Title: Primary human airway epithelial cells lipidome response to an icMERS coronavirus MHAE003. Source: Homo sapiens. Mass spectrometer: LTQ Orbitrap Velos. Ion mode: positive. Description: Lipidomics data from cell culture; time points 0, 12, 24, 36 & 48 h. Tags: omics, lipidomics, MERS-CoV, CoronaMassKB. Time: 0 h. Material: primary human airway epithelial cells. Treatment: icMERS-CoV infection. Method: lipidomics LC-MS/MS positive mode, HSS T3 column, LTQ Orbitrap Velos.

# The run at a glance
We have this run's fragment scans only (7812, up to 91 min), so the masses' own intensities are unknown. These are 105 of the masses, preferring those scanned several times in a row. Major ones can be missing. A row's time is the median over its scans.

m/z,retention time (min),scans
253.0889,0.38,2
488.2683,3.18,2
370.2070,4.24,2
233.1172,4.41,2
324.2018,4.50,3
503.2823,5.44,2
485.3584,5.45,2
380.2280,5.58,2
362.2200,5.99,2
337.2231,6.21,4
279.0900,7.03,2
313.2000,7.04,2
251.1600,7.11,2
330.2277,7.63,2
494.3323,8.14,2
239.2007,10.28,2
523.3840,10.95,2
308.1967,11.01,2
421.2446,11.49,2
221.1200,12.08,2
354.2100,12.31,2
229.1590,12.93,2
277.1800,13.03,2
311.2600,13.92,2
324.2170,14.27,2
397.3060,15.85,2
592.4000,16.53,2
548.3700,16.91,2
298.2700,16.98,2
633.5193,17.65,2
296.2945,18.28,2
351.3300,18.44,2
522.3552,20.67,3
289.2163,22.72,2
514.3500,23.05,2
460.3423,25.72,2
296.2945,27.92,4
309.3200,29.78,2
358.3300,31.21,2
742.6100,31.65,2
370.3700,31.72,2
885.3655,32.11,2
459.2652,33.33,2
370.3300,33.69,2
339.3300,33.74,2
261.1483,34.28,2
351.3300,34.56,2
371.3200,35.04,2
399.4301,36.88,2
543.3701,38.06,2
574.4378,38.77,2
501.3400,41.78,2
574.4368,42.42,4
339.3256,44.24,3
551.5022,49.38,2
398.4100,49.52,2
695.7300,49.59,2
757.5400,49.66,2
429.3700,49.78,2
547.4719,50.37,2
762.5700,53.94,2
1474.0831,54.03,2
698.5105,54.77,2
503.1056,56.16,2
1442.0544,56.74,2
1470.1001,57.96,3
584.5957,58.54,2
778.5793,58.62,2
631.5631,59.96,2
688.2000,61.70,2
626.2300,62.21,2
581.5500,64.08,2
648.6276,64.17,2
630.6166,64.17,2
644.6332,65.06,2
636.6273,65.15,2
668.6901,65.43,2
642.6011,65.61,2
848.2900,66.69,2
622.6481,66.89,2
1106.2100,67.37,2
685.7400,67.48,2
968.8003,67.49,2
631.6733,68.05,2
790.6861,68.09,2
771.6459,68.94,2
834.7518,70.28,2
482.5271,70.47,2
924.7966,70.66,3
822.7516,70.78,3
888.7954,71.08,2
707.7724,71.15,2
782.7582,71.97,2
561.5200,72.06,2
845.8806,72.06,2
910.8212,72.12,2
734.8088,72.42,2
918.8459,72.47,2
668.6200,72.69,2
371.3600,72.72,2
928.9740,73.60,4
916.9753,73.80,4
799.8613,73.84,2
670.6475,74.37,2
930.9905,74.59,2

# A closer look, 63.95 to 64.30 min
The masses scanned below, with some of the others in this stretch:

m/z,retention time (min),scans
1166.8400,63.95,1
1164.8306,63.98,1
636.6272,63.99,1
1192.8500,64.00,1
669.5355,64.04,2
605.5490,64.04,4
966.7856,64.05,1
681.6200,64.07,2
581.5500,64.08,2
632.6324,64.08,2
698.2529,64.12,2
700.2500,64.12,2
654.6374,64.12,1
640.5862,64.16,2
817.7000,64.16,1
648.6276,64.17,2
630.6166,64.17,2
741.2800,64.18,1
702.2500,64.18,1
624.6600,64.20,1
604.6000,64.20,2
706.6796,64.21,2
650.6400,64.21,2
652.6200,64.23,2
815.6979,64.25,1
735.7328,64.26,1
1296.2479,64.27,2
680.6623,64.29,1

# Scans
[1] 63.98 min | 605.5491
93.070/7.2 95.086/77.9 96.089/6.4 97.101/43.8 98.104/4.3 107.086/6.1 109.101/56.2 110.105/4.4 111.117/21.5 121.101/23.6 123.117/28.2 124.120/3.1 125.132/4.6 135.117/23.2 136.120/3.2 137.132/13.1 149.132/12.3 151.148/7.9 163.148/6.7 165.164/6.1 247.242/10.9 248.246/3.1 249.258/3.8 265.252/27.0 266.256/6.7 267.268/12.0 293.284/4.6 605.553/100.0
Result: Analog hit: DG 34:1 | [M+H-H2O]+ | delta +28.0313 | +C2H4. That gives C39H73O4+. The scaffold is a hypothesis.
Peak formulas, by exact mass:
93.070: C7H9+
95.086: C7H11+
97.101: C7H13+
107.086: C8H11+
109.101: C8H13+
111.117: C8H15+
121.101: C9H13+
123.117: C9H15+
125.132: C9H17+
135.117: C10H15+
137.132: C10H17+
149.132: C11H17+
151.148: C11H19+
163.148: C12H19+
165.164: C12H21+
247.242: C18H31+
265.252: C18H33O+
267.268: C18H35O+
293.284: C20H37O+
605.553: precursor

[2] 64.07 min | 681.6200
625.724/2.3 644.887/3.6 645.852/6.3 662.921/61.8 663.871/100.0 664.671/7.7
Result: Reads as inorganic or metal-containing ion. A better scan would help confirm this.

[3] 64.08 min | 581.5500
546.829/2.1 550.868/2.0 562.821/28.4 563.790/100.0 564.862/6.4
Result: Ion formula probably C37H73O4+. A better scan would help confirm this.

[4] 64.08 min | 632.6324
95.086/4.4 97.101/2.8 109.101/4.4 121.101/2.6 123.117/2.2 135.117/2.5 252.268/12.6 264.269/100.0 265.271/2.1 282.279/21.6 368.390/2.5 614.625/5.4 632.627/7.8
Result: Lipid: Cer 18:1;O2/24:0 (C42H83NO3, [M+H-H2O]+).
Peak formulas, by exact mass:
95.086: C7H11+
109.101: C8H13+
252.268: C17H34N+
264.269: C18H34N+
282.279: C18H36NO+
614.625: C42H80NO+ (loss of H2O)
632.627: precursor

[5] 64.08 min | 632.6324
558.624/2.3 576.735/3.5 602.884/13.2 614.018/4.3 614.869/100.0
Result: The ion is C42H82NO2+. A better scan would help confirm this. Much of the strong signal is not assigned to this ion.

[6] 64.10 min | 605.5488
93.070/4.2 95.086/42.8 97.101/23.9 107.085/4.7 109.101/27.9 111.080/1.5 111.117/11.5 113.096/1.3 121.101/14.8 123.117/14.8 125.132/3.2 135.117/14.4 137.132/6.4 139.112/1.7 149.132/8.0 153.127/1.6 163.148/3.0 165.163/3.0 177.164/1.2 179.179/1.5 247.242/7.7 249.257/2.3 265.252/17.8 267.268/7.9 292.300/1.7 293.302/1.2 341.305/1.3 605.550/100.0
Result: C39H73O4+; most likely C39H74O5 as [M+H-H2O]+. No structure assigned.
Peak formulas, by exact mass:
93.070: C7H9+
95.086: C7H11+
97.101: C7H13+
107.085: C8H11+
109.101: C8H13+
111.117: C8H15+
121.101: C9H13+
123.117: C9H15+
125.132: C9H17+
135.117: C10H15+
137.132: C10H17+
149.132: C11H17+
163.148: C12H19+
165.163: C12H21+
247.242: C18H31+
249.257: C18H33+
265.252: C18H33O+
267.268: C18H35O+
605.550: precursor

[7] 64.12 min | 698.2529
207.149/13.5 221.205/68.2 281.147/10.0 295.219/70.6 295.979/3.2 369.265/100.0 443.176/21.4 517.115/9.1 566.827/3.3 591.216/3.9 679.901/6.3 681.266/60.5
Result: Reads as siloxane background ion. A better scan would help confirm this.

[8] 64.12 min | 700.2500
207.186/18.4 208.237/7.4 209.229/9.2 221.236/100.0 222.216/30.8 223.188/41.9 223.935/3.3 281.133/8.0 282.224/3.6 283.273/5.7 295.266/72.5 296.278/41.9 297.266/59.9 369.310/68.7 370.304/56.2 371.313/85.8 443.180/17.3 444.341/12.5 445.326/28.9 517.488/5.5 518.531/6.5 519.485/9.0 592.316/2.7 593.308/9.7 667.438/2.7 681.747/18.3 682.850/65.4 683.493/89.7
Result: Reads as siloxane background ion. A better scan would help confirm this.

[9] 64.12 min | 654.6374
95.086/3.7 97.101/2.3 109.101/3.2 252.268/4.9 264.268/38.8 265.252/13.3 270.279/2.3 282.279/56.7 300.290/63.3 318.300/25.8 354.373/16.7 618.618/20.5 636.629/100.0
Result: Probably Cer 41:0;O3, C41H83NO4, as [M+H]+.
Peak formulas, by exact mass:
252.268: C17H34N+
264.268: C18H34N+
265.252: C18H33O+
282.279: C18H36NO+
300.290: C18H38NO2+
318.300: C18H40NO3+
354.373: C23H48NO+
618.618: C41H80NO2+ (loss of 2 H2O)
636.629: C41H82NO3+ (loss of H2O)

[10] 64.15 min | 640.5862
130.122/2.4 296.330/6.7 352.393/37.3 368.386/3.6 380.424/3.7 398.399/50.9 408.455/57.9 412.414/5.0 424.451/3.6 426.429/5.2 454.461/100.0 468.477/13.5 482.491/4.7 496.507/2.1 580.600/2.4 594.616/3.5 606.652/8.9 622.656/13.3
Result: The ion is C39H78NO5+.
Peak formulas, by exact mass:
296.330: C20H42N+
352.393: C24H50N+
398.399: C25H52NO2+
408.455: C28H58N+
412.414: C26H54NO2+
426.429: C27H56NO2+
454.461: C29H60NO2+
468.477: C30H62NO2+
482.491: C31H64NO2+

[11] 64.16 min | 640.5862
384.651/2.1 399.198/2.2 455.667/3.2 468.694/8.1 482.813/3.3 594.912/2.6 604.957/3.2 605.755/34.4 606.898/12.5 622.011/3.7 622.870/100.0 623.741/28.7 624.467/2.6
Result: Ion formula probably C39H78NO5+. Much of the strong signal is not assigned to this ion.

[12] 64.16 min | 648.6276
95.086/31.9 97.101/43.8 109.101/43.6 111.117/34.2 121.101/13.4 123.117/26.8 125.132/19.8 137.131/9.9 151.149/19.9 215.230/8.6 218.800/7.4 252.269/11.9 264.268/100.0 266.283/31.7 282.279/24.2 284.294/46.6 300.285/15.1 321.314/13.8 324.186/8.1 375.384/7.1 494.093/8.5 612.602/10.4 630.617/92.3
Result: Cer 18:1;O2/24:1, C42H81NO3, [M+H]+; ceramide by its class-specific fragments.
Peak formulas, by exact mass:
95.086: C7H11+
97.101: C7H13+
109.101: C8H13+
111.117: C8H15+
121.101: C9H13+
123.117: C9H15+
125.132: C9H17+
137.131: C10H17+
151.149: C11H19+
252.269: C17H34N+
264.268: C18H34N+
266.283: C18H36N+
282.279: C18H36NO+
284.294: C18H38NO+
321.314: C22H41O+
630.617: C42H80NO2+ (loss of H2O)

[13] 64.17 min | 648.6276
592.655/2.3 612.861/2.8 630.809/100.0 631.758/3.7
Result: Ion formula probably C42H82NO3+. Much of the strong signal is not assigned to this ion.

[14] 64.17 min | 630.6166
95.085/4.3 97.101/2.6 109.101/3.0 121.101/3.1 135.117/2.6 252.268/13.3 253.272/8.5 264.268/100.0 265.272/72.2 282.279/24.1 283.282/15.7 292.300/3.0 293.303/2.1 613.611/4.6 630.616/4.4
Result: Elutes with scan 12, and together they fit one molecule, C42H81NO3, as [M+H]+ there and [M+H-H2O]+ here. So this ion is probably C42H80NO2+.
Peak formulas, by exact mass:
95.085: C7H11+
252.268: C17H34N+
264.268: C18H34N+
282.279: C18H36NO+
630.616: precursor

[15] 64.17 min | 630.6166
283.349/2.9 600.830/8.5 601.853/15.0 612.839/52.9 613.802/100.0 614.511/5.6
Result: Elutes with scan 12, and the two masses fit one molecule, C42H81NO3, as [M+H]+ there and [M+H-H2O]+ here. The ion is then C42H80NO2+.

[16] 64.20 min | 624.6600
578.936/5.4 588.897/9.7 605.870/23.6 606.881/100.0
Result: Ion formula probably C41H86NO2+. A better scan would help confirm this.

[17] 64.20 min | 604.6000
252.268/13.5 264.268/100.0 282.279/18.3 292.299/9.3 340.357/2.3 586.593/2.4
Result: Lipid: Cer 18:1;O2/22:0 (C40H79NO3, [M+H-H2O]+). Double-bond positions are not determined.
Peak formulas, by exact mass:
252.268: C17H34N+
264.268: C18H34N+
282.279: C18H36NO+
292.299: C20H38N+

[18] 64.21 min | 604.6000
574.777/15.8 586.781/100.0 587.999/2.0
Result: The ion is C40H78NO2+. A better scan would help confirm this. Much of the strong signal is not assigned to this ion.

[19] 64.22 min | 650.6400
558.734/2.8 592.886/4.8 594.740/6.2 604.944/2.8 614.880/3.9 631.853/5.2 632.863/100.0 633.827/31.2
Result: The ion is C42H84NO3+. A better scan would help confirm this.

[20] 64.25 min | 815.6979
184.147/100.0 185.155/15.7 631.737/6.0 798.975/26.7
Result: Ion formula probably C47H96N2O6P+. A better scan would help confirm this.

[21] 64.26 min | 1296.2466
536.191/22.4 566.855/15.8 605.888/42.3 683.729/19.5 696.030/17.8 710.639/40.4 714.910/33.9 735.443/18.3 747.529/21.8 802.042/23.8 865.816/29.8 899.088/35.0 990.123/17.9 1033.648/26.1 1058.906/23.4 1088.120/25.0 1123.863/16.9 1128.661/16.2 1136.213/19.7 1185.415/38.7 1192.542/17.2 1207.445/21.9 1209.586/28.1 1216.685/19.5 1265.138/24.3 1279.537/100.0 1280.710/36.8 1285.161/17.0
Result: Ion formula probably C84H163N2O6+. Another ion of the same compound would help confirm this. Much of the strong signal is not assigned to this ion.

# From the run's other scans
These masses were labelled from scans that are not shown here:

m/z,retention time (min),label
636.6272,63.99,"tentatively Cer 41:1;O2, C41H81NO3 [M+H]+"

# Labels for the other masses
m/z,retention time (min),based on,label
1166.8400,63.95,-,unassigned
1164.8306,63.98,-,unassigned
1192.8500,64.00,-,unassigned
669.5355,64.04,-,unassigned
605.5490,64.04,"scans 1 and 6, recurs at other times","probably C39H74O5 [M+H-H2O]+ (perhaps background, or a peak's tail)"
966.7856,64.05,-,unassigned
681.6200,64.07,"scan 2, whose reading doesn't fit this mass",unassigned
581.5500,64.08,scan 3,tentatively C37H73O4+
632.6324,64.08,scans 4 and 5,"Cer 18:1;O2/24:0, C42H83NO3 [M+H-H2O]+"
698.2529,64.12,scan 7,probably a siloxane background ion
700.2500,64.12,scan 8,probably a siloxane background ion
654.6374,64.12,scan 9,"likely Cer 41:0;O3, C41H83NO4 [M+H]+"
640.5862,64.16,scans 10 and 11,C39H78NO5+
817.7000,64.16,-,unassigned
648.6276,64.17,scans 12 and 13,"Cer 18:1;O2/24:1, C42H81NO3 [M+H]+"
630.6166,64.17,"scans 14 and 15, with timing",probably [M+H-H2O]+ of the molecule that gives 648.6276 (Cer 18:1;O2/24:1)
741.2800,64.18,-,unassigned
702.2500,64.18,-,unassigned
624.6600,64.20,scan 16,tentatively C41H86NO2+
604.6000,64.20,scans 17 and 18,"Cer 18:1;O2/22:0, C40H79NO3 [M+H-H2O]+"
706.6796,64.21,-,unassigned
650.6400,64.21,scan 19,probably C42H84NO3+
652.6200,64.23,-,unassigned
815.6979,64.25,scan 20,tentatively C47H96N2O6P+
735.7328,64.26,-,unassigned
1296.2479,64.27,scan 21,tentatively C84H163N2O6+ (the spectrum may be mixed)
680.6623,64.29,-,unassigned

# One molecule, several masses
- At 64.17 min, 2 masses probably come from one molecule, Cer 18:1;O2/24:1 (C42H81NO3): 648.6276 [M+H]+ and 630.6166 [M+H-H2O]+.